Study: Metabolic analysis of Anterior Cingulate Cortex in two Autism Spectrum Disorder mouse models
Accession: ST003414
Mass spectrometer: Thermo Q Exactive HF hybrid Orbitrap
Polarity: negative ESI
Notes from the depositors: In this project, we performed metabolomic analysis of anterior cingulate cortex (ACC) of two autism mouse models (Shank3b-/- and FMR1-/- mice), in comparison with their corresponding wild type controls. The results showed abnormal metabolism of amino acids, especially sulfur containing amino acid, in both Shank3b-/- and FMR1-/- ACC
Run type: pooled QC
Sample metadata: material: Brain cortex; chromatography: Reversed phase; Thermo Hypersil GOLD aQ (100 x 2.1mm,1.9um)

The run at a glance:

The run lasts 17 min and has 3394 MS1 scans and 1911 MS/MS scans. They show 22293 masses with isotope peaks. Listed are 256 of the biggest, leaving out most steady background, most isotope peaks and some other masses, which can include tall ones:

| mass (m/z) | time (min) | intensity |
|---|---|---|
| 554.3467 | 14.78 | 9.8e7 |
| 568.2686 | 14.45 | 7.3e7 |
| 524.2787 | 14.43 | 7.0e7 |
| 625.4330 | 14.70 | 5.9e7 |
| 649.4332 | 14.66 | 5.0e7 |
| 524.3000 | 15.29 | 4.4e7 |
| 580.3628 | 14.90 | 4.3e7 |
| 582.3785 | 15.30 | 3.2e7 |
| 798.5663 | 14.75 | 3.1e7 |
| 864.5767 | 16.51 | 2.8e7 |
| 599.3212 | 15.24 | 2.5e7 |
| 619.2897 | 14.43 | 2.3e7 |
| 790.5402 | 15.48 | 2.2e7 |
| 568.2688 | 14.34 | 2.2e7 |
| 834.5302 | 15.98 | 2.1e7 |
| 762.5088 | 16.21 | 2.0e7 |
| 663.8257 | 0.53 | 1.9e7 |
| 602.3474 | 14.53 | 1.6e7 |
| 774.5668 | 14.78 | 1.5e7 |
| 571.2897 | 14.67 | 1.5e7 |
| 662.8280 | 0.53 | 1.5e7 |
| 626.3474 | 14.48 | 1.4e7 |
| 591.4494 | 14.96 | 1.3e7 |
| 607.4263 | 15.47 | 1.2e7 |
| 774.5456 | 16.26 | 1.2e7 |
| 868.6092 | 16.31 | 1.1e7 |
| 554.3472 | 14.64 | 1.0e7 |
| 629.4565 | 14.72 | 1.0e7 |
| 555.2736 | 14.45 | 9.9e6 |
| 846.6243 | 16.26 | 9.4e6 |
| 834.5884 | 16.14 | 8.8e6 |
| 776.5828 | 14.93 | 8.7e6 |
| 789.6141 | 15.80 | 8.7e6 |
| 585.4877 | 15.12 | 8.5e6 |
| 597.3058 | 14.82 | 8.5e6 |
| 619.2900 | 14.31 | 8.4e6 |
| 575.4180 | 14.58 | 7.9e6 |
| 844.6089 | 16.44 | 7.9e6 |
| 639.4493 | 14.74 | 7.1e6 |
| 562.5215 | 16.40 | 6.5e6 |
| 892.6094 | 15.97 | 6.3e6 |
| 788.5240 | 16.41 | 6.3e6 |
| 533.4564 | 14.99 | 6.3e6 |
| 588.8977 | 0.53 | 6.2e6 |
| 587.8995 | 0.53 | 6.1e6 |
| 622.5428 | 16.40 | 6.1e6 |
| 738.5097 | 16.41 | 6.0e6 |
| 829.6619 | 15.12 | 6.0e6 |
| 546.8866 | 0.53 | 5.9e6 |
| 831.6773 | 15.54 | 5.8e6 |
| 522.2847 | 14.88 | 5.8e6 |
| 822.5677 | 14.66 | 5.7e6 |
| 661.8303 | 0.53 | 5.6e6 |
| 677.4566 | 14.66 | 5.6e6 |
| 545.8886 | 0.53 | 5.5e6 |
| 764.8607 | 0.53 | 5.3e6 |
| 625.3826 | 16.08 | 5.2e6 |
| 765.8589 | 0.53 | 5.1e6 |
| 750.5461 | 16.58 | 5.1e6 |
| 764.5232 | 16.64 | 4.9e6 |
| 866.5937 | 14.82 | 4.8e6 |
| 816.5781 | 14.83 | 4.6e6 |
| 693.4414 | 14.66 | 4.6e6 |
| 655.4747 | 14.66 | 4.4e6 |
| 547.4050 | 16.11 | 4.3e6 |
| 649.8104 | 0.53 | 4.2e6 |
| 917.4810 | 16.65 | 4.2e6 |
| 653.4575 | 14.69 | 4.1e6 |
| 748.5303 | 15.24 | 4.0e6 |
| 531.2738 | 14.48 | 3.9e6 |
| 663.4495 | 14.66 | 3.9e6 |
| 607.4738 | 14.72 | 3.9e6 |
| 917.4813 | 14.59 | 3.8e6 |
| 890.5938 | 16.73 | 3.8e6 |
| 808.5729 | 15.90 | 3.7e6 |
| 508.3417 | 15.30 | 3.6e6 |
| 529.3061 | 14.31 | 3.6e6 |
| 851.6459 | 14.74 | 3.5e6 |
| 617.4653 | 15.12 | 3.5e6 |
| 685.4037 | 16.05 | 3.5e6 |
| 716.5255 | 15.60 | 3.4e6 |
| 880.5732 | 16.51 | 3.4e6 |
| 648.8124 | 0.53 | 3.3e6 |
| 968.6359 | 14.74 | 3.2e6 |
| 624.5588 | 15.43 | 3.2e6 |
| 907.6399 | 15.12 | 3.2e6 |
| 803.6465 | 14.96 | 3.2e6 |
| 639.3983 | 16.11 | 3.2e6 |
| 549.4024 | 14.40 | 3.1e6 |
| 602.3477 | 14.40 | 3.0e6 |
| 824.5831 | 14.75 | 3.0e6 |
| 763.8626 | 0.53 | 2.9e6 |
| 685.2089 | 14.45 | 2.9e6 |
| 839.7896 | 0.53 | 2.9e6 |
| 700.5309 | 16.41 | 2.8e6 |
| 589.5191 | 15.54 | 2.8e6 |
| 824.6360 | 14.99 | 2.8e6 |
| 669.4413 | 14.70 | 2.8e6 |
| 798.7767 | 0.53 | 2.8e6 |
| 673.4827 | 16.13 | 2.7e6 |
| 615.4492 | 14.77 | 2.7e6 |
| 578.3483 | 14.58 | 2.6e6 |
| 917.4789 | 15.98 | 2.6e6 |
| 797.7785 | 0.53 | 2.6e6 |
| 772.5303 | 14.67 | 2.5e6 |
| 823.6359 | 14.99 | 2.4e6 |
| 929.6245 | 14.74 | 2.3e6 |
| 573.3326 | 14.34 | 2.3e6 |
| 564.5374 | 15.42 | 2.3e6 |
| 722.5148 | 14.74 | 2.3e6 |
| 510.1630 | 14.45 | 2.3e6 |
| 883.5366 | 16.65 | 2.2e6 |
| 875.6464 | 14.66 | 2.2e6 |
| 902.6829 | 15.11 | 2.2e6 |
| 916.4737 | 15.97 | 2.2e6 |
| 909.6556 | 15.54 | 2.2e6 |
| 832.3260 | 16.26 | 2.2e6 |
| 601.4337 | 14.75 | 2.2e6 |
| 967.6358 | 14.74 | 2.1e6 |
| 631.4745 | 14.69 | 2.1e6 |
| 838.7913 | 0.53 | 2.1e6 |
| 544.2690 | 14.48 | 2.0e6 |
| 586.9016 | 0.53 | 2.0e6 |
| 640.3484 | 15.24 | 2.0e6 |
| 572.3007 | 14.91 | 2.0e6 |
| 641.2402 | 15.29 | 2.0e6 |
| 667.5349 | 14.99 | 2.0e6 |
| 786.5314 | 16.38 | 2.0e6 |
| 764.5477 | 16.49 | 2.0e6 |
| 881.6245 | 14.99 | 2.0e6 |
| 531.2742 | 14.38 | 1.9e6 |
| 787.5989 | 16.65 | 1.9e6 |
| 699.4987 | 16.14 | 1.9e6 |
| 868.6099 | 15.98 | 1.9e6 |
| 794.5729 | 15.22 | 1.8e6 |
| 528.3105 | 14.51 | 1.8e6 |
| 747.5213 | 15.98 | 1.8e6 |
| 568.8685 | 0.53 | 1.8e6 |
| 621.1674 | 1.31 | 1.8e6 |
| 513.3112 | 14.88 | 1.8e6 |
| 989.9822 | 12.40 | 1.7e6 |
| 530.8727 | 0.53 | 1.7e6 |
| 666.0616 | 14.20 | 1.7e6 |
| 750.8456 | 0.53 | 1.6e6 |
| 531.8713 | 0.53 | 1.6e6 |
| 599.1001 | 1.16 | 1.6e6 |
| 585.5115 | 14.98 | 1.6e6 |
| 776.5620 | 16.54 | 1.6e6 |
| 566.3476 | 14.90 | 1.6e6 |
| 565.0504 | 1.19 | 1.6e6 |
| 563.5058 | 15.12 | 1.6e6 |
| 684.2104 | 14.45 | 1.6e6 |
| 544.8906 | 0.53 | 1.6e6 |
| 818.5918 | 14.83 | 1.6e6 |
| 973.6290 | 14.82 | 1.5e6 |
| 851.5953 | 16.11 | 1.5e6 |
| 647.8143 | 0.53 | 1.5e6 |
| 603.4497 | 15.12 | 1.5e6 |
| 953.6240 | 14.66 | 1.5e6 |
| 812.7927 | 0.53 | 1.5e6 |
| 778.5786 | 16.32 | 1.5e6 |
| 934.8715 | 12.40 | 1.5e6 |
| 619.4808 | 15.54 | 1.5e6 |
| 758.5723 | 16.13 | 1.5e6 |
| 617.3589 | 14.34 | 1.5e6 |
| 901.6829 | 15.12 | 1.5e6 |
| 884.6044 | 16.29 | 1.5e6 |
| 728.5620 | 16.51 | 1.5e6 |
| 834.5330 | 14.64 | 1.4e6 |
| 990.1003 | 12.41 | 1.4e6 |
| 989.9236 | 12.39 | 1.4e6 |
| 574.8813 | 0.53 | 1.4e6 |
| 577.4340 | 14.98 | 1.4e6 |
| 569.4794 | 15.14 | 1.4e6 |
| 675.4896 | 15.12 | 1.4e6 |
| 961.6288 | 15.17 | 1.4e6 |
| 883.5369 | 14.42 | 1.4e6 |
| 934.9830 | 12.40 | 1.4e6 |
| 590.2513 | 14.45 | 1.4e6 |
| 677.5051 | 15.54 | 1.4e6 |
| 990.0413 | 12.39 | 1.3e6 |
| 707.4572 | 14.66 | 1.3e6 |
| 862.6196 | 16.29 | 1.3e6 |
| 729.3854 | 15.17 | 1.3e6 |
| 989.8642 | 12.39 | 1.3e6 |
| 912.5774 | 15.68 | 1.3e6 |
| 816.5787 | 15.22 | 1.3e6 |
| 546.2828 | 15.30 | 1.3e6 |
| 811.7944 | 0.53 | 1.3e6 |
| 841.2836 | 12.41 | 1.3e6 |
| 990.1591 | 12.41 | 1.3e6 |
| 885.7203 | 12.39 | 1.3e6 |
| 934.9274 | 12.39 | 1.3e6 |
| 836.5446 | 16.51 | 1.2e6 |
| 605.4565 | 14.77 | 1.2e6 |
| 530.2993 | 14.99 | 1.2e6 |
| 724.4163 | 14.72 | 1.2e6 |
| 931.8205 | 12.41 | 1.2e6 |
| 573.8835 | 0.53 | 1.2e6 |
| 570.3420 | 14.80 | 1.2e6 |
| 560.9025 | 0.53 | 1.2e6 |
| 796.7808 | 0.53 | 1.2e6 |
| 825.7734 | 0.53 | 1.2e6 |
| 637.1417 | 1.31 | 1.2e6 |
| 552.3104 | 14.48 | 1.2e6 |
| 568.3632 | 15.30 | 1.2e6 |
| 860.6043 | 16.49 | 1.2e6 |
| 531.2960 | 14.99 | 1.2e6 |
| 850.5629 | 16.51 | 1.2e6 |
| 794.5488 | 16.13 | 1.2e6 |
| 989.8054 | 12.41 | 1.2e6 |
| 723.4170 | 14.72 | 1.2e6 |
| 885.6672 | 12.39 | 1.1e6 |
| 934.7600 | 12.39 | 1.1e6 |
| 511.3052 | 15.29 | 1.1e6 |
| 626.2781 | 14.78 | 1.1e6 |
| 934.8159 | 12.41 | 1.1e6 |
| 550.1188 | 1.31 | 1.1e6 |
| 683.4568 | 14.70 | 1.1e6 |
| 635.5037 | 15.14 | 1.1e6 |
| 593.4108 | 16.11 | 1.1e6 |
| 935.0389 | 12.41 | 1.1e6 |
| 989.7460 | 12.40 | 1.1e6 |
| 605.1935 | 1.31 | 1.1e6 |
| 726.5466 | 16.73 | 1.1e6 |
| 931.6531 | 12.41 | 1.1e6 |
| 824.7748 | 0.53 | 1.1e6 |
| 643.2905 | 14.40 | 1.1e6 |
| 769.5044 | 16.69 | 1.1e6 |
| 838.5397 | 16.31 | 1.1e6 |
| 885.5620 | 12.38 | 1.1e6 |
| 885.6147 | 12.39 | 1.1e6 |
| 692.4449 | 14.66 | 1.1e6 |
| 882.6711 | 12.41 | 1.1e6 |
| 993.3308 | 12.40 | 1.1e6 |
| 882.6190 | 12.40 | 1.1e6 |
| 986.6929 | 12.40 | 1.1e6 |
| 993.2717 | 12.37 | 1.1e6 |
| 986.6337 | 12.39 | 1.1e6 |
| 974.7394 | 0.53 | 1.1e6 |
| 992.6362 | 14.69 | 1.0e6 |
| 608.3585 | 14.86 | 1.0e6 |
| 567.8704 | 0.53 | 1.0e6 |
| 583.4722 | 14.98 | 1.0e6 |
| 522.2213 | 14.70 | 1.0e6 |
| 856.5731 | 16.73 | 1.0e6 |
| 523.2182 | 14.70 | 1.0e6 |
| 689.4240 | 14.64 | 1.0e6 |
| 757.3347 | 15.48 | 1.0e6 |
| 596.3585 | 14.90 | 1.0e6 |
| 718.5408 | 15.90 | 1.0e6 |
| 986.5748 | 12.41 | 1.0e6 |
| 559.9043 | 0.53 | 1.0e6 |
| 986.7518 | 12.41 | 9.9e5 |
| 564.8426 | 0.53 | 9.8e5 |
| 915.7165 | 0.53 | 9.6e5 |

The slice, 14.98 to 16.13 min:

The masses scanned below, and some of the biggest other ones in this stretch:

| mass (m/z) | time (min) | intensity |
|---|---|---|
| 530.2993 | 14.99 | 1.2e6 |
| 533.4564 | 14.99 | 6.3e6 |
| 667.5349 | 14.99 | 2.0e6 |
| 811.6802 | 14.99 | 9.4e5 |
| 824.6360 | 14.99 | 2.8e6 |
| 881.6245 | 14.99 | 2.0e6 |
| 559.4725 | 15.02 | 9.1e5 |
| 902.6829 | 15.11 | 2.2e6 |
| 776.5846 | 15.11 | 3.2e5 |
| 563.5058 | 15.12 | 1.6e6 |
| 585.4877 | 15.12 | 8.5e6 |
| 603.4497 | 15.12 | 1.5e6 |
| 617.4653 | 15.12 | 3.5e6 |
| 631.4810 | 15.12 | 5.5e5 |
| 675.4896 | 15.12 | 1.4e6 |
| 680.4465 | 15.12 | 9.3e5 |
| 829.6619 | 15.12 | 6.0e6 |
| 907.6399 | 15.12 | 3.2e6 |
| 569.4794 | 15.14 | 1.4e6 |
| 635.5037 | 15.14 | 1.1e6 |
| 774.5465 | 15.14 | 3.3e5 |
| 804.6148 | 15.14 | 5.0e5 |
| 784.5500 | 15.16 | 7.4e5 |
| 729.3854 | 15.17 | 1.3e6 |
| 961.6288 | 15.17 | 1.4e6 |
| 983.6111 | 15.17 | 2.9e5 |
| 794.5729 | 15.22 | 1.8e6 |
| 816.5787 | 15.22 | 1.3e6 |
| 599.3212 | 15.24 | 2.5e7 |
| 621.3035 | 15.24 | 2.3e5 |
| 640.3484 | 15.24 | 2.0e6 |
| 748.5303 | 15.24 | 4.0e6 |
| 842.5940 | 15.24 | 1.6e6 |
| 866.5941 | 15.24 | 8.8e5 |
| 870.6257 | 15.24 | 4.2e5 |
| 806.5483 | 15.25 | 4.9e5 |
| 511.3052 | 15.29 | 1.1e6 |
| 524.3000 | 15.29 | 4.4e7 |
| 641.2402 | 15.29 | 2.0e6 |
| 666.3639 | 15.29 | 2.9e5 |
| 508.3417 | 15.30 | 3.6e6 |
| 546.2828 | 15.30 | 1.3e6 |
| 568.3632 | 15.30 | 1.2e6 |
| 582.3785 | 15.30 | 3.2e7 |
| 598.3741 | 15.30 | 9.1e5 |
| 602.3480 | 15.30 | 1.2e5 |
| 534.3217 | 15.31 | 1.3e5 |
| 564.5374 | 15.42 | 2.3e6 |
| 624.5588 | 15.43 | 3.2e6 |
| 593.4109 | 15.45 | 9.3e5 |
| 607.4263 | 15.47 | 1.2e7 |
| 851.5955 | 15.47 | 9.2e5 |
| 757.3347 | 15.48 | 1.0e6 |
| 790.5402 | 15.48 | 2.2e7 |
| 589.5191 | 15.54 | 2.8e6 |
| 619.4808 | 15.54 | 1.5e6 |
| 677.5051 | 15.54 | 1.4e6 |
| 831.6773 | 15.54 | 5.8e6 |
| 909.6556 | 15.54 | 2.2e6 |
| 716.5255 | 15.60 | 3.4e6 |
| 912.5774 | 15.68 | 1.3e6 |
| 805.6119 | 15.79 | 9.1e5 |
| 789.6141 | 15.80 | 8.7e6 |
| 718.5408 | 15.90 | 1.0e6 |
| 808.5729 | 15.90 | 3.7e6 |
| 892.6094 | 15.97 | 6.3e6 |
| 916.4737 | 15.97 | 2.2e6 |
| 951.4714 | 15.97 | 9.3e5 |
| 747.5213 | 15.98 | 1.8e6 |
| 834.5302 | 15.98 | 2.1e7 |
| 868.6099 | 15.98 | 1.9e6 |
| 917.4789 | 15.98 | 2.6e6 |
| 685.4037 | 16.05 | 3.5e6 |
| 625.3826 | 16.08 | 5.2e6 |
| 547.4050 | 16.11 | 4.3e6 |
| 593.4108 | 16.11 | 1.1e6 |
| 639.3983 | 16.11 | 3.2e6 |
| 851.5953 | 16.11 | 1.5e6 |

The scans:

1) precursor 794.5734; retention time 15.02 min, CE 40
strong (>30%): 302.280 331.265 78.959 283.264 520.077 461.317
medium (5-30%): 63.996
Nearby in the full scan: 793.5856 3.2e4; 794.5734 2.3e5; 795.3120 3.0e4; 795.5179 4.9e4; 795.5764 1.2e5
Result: The ion is C45H81NO8P-.
Assigned peaks: 78.959 = O3P-; 283.264 = C18H35O2-; 331.265 = C22H35O2-; 461.317 = C27H43NO5-•

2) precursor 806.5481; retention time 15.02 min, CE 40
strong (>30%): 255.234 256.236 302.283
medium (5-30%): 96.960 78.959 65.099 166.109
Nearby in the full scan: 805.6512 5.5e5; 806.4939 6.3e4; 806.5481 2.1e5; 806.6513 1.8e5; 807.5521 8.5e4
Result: A weak lead: SHexCer 36:1;O2, C42H81NO11S, [M-H]-. The spectrum may be mixed.
Assigned peaks: 96.960 = HO4S-; 166.109 = C6H16NO4-; 255.234 = C16H31O2-

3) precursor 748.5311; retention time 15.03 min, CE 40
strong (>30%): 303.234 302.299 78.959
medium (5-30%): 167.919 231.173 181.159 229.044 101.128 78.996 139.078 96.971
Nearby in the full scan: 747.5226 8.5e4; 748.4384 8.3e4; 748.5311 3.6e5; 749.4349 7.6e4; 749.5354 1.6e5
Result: Tentative composition C43H75NO7P-.
Assigned peaks: 78.959 = O3P-; 303.234 = C20H31O2-

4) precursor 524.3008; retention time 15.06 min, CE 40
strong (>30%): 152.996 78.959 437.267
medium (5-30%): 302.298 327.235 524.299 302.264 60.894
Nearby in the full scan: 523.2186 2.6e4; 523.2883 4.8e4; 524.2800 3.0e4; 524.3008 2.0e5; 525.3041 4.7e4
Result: Likely the lipid LPS 18:0 (C24H48NO9P, [M-H]-).
Assigned peaks: 78.959 = O3P-; 152.996 = C3H6O5P-; 524.299 = C24H47NO9P- precursor

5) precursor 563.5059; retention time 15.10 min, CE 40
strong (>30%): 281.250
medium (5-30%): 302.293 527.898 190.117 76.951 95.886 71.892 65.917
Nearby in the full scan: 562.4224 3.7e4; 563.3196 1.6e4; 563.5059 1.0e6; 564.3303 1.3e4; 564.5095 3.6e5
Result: The ion is C36H67O4-.
Assigned peaks: 281.250 = C18H33O2-

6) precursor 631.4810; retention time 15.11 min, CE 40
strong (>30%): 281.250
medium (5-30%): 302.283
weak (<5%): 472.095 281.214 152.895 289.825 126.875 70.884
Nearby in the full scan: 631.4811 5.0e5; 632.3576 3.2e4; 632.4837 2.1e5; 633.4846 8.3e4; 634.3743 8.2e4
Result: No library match. Ranked ion formulas (unconfirmed): C35H67O9-, score 0.68. If right, neutral C35H68O9, [M-H]-.

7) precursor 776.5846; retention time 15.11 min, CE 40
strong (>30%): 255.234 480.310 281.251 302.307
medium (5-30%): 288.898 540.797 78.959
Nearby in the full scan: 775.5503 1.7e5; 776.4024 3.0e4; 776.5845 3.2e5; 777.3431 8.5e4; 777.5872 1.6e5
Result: Ion C42H83NO9P-, likely [M+HCOO]- of C41H82NO7P; structure open. Likely class: Glycerophospholipids.
Assigned peaks: 78.959 = O3P-; 255.234 = C16H31O2-; 302.307 = C18H40NO2-; 480.310 = C23H47NO7P-

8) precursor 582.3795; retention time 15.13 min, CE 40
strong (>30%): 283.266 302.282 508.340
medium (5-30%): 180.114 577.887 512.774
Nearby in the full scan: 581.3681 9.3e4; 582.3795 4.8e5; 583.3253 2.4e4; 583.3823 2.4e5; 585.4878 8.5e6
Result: A weak lead: LPC 18:0, C26H54NO7P, [M+CH3COO]-. This scan alone may not settle the call.
Assigned peaks: 283.266 = C18H35O2-; 508.340 = C25H51NO7P-

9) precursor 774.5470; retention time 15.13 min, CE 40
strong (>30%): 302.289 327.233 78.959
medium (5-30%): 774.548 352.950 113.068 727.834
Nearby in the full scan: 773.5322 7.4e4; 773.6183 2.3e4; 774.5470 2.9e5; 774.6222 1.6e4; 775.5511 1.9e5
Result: Tentative composition C45H77NO7P-. Some main peaks are unassigned, so the spectrum may be mixed.

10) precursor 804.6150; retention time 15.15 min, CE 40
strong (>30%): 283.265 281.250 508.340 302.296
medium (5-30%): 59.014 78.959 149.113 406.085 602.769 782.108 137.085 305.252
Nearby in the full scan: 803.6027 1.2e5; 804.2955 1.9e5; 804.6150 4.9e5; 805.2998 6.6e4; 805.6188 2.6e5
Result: Tentative composition C44H87NO9P-.
Assigned peaks: 59.014 = C2H3O2-; 78.959 = O3P-; 281.250 = C18H33O2-; 283.265 = C18H35O2-

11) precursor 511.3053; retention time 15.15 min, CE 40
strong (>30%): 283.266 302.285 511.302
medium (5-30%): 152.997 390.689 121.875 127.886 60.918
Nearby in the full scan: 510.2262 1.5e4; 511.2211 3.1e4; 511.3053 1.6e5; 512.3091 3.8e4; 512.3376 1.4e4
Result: A weak lead: LPG 18:0, C24H49O9P, [M-H]-.

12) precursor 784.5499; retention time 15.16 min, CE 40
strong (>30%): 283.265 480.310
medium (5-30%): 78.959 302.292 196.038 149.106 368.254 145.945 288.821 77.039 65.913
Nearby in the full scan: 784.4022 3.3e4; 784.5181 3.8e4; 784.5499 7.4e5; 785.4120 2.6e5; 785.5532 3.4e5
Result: Tentative composition C43H79NO9P-. Another ion of the same compound would help confirm this.
Assigned peaks: 77.039 = C6H5-; 78.959 = O3P-; 196.038 = C5H11NO5P-; 283.265 = C18H35O2-; 480.310 = C23H47NO7P-

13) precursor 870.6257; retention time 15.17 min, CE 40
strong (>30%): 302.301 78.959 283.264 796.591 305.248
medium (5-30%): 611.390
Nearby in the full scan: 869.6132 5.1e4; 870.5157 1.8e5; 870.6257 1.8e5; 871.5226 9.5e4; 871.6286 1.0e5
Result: Ion C48H89NO10P-, likely [M+CH3COO]- of C46H86NO8P; structure open. The spectrum may be mixed.

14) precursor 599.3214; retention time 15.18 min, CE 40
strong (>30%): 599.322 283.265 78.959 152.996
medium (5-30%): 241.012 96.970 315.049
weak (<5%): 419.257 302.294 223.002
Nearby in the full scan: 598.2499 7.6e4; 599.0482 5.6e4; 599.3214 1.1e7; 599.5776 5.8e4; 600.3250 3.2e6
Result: lysophosphatidylinositol; LPI 18:0; C27H53O12P; [M-H]-. The spectrum gives chain length, not branching or attachment site.
Assigned peaks: 78.959 = O3P-; 96.970 = H2O4P-; 152.996 = C3H6O5P-; 241.012 = C6H10O8P-; 283.265 = C18H35O2-; 315.049 = C9H16O10P-; 419.257 = C21H40O6P-; 599.322 = C27H52O12P- precursor

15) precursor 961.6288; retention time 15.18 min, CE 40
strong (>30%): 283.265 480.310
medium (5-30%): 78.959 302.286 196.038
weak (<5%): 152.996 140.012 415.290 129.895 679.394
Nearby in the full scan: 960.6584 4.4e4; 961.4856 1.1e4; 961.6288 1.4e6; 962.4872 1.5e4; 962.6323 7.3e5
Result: The ion is C46H95N2O14P2-.
Assigned peaks: 78.959 = O3P-; 196.038 = C5H11NO5P-; 283.265 = C18H35O2-; 302.286 = C21H36N-; 480.310 = C23H47NO7P-

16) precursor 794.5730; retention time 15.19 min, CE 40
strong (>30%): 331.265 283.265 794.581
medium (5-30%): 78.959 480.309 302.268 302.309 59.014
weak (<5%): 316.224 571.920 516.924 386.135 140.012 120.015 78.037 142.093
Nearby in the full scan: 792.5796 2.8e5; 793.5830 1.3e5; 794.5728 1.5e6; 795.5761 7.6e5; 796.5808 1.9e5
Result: Lipid: PE 18:0_22:4 (C45H82NO8P, [M-H]-). Chain lengths come from the fragments; sn-positions and double-bond positions are open.
Assigned peaks: 59.014 = C2H3O2-; 78.959 = O3P-; 140.012 = C2H7NO4P-; 283.265 = C18H35O2-; 331.265 = C22H35O2-; 480.309 = C23H47NO7P-; 794.581 = C45H81NO8P- precursor

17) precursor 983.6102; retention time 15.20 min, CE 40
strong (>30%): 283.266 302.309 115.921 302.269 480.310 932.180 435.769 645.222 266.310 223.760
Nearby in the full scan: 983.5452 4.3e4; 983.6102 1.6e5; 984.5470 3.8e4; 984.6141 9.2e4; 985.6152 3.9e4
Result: Tentative composition C46H94N2NaO14P2-. Another ion of the same compound would help confirm this.

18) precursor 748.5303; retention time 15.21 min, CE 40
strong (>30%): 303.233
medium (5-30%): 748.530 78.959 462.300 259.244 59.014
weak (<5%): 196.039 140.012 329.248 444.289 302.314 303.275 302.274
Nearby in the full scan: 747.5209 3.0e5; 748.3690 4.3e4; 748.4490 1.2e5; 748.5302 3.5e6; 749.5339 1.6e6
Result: Ion C43H75NO7P-, likely [M-H]- of C43H76NO7P; structure open. Likely class: Glycerophospholipids.
Assigned peaks: 59.014 = C2H3O2-; 78.959 = O3P-; 140.012 = C2H7NO4P-; 196.039 = C5H11NO5P-; 259.244 = C19H31-; 303.233 = C20H31O2-; 444.289 = C23H43NO5P-; 462.300 = C23H45NO6P-; 748.530 = C43H75NO7P- precursor

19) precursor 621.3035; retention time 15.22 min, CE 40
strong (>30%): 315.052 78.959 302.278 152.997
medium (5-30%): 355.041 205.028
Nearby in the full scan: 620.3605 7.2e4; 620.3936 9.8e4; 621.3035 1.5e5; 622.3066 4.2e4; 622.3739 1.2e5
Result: Appears at about the same time as scan 14, and together they fit one molecule, C27H53O12P, as [M-H]- there and [M+Na-2H]- here. The ion is then C27H51NaO12P-.
Assigned peaks: 78.959 = O3P-; 355.041 = C9H17NaO11P-

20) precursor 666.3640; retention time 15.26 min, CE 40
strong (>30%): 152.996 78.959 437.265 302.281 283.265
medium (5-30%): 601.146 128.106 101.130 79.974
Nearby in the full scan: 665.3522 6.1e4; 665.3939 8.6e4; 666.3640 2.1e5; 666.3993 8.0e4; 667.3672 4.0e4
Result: Tentative composition C31H57NO12P-.
Assigned peaks: 78.959 = O3P-; 152.996 = C3H6O5P-; 283.265 = C18H35O2-

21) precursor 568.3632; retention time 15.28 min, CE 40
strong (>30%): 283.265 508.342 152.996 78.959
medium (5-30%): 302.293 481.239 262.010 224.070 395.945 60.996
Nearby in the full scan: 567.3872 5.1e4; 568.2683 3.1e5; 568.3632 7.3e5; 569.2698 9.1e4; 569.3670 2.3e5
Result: Elutes with scan 8, and the two masses fit one molecule, C26H54NO7P, as [M+CH3COO]- there and [M+HCOO]- here. Level 3: LPC 18:0 | C26H54NO7P | [M+HCOO]-.
Assigned peaks: 78.959 = O3P-; 152.996 = C3H6O5P-; 224.070 = C7H15NO5P-; 283.265 = C18H35O2-; 508.342 = C25H51NO7P-

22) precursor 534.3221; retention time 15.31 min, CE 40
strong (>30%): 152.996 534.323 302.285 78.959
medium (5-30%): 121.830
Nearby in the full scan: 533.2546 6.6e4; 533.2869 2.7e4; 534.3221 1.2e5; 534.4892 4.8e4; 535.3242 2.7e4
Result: Tentative composition C26H49NO8P-.
Chance of each structure for C26H50NO8P [M-H]-: CCCCCCCCCC=CCCCCCCCC(=O)NCCOP(=O)(O)OCC(O)COC(C)=O: 0.24; CCCC=CCCCCCCCC(=O)NCCOP(=O)(O)OCC(O)COC(=O)CCCCCCC: 0.03; none of these: 0.73
Assigned peaks: 78.959 = O3P-; 152.996 = C3H6O5P-; 302.285 = C21H36N-; 534.323 = C26H49NO8P- precursor

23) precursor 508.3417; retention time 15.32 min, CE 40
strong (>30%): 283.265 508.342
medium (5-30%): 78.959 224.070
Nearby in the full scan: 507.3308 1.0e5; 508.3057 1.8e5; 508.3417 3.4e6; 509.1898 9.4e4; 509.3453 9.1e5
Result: Comes out with scan 8, whose fragments include this mass, so it may be a piece formed before the scan. Without that clue: The ion is C25H51NO7P-.
Assigned peaks: 78.959 = O3P-; 224.070 = C7H15NO5P-; 283.265 = C18H35O2-; 508.342 = C25H51NO7P- precursor

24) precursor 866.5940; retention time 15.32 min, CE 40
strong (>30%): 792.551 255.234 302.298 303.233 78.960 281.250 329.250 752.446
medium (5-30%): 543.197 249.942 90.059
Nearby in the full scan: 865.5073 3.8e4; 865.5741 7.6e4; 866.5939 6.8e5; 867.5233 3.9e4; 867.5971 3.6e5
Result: Ion C48H85NO10P-, likely [M+CH3COO]- of C46H82NO8P; structure open. Likely class: Glycerophospholipids.
Assigned peaks: 78.960 = O3P-; 255.234 = C16H31O2-; 281.250 = C18H33O2-; 303.233 = C20H31O2-; 329.250 = C22H33O2-

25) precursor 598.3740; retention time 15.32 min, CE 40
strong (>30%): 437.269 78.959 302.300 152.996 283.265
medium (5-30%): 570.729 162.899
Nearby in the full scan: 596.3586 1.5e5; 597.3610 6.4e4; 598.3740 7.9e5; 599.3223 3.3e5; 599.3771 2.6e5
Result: The ion is best explained as C28H57NO10P-.
Assigned peaks: 78.959 = O3P-; 152.996 = C3H6O5P-; 283.265 = C18H35O2-; 437.269 = C21H42O7P-

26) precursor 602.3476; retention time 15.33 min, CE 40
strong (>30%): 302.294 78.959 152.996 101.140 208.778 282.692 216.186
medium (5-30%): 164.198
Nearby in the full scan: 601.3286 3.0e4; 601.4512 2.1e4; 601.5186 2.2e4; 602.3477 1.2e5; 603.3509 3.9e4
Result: Tentative composition C30H53NO9P-. Some main peaks are unassigned, so the spectrum may be mixed.

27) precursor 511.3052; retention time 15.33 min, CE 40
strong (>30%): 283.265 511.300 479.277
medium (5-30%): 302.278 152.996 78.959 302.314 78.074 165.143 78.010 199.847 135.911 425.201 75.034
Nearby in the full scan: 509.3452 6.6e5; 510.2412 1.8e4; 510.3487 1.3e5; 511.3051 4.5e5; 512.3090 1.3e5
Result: A weak lead: LPG 18:0, C24H49O9P, [M-H]-. This scan alone may not settle the call.
Assigned peaks: 78.959 = O3P-; 152.996 = C3H6O5P-; 283.265 = C18H35O2-; 511.300 = C24H48O9P- precursor

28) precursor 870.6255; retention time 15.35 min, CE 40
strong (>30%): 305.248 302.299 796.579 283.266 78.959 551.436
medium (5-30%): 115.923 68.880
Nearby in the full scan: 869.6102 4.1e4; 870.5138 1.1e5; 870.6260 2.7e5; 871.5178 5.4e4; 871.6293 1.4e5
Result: Ion C48H89NO10P-, likely [M+CH3COO]- of C46H86NO8P; structure open.
Assigned peaks: 78.959 = O3P-; 283.266 = C18H35O2-; 305.248 = C20H33O2-

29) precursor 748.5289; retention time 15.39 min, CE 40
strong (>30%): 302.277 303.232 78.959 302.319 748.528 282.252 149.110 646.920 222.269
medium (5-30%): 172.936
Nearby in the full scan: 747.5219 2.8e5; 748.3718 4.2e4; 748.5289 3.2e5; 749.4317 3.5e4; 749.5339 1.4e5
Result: Tentative composition C43H75NO7P-. This scan alone may not settle the call.

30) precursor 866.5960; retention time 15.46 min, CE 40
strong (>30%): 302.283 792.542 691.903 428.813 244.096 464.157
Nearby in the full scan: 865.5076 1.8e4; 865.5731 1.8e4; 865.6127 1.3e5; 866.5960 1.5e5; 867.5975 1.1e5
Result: Tentative composition C48H85NO10P-. This scan alone may not settle the call.

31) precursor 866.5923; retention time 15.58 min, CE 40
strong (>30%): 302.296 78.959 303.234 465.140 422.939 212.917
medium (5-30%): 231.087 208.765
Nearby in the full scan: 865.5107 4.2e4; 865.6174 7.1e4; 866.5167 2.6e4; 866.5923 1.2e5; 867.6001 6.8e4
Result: Tentative composition C48H85NO10P-. This scan alone may not settle the call.

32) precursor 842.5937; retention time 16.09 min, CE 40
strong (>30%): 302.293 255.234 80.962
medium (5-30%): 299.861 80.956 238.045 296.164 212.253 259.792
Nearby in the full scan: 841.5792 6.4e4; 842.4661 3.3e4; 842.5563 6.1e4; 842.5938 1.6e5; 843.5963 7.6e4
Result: Tentative composition C46H85NO10P-. Some main peaks are unassigned, so the spectrum may be mixed.

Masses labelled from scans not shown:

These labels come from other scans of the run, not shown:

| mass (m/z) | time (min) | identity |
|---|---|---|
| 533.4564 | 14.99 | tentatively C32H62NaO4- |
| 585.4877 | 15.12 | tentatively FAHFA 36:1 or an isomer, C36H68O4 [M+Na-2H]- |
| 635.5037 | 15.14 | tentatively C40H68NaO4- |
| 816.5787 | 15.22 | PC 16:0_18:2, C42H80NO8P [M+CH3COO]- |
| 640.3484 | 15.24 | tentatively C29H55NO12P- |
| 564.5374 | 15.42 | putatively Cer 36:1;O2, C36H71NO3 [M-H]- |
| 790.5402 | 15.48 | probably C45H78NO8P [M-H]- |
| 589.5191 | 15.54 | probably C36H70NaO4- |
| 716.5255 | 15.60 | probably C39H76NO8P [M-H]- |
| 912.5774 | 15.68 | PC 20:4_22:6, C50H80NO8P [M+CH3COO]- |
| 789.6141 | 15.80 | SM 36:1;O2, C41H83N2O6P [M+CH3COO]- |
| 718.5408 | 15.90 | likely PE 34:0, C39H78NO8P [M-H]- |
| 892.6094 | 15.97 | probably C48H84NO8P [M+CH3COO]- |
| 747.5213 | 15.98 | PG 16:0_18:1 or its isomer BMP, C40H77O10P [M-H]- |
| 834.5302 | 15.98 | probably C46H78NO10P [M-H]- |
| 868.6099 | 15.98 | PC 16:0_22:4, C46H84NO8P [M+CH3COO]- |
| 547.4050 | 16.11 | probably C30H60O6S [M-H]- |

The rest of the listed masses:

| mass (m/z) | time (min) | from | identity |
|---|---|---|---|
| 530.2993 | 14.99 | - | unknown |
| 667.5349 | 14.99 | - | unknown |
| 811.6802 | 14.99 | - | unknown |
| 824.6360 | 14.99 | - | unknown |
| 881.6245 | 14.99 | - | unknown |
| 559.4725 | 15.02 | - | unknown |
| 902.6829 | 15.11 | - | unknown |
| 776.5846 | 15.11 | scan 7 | probably C41H82NO7P [M+HCOO]- |
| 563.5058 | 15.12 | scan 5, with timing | probably [M-H]- of the molecule that gives 585.4877 (tentatively FAHFA 36:1 or an isomer) |
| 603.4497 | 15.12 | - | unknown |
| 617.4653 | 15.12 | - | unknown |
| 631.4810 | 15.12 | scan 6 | unknown |
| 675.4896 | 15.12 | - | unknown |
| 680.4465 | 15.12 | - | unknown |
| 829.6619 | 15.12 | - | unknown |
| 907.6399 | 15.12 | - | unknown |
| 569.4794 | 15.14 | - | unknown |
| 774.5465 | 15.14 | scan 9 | tentatively C45H77NO7P- (the spectrum may be mixed) |
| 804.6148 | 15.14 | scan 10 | tentatively C44H87NO9P- |
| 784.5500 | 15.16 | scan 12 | tentatively C43H79NO9P- |
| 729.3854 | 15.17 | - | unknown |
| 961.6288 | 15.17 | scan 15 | C46H95N2O14P2- |
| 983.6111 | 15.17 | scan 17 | tentatively C46H94N2NaO14P2- |
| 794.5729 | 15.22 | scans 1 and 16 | PE 18:0_22:4, C45H82NO8P [M-H]- |
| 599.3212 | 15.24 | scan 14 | LPI 18:0, C27H53O12P [M-H]- |
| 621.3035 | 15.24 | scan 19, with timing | probably [M+Na-2H]- of the molecule that gives 599.3212 (LPI 18:0) |
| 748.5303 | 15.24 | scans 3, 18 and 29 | probably C43H76NO7P [M-H]- |
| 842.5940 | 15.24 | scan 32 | tentatively C46H85NO10P- (the spectrum may be mixed) |
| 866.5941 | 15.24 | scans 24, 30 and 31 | probably C46H82NO8P [M+CH3COO]- |
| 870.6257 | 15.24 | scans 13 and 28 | probably C46H86NO8P [M+CH3COO]- (the spectrum may be mixed) |
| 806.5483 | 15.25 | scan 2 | tentatively SHexCer 36:1;O2, C42H81NO11S [M-H]- (the spectrum may be mixed) |
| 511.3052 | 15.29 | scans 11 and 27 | tentatively LPG 18:0, C24H49O9P [M-H]- |
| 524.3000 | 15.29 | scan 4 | likely LPS 18:0, C24H48NO9P [M-H]- |
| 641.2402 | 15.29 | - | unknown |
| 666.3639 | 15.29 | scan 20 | tentatively C31H57NO12P- |
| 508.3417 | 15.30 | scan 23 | C25H51NO7P- |
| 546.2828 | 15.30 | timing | probably [M+Na-2H]- of the molecule that gives 524.3000 (likely LPS 18:0) |
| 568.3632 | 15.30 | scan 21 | LPC 18:0, C26H54NO7P [M+HCOO]- |
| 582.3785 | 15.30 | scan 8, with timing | probably [M+CH3COO]- of the molecule that gives 568.3632 (LPC 18:0) |
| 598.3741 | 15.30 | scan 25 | C28H57NO10P- |
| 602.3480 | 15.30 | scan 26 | tentatively C30H53NO9P- (the spectrum may be mixed) |
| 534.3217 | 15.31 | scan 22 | tentatively C26H49NO8P- |
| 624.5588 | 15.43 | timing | probably [M+CH3COO]- of the molecule that gives 564.5374 (putatively Cer 36:1;O2) |
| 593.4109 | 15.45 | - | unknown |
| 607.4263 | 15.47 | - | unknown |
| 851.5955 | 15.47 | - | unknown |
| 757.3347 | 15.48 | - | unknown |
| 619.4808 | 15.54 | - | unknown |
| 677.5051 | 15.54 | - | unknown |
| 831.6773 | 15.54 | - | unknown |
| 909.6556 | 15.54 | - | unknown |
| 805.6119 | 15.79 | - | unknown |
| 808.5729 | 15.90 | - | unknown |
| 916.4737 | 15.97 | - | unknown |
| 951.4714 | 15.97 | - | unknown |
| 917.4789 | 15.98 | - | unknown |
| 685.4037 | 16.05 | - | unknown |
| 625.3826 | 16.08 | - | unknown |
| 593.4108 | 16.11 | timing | probably [M+HCOO]- of the molecule that gives 547.4050 (C30H60O6S) |
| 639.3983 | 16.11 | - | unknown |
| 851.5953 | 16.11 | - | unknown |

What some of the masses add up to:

- At 15.12 min, 2 masses probably come from one molecule, tentatively FAHFA 36:1 or an isomer (C36H68O4): 585.4877 [M+Na-2H]- and 563.5058 [M-H]-.
- At 15.24 min, 2 masses probably come from one molecule, LPI 18:0 (C27H53O12P): 599.3212 [M-H]- and 621.3035 [M+Na-2H]-.
- At 15.29 min, 2 masses probably come from one molecule, likely LPS 18:0 (C24H48NO9P): 524.3000 [M-H]- and 546.2828 [M+Na-2H]-.
- At 15.30 min, 2 masses probably come from one molecule, LPC 18:0 (C26H54NO7P): 568.3632 [M+HCOO]- and 582.3785 [M+CH3COO]-.
- At 15.42 min, 2 masses probably come from one molecule, putatively Cer 36:1;O2 (C36H71NO3): 564.5374 [M-H]- and 624.5588 [M+CH3COO]-.
- At 16.11 min, 2 masses probably come from one molecule, C30H60O6S: 547.4050 [M-H]- and 593.4108 [M+HCOO]-.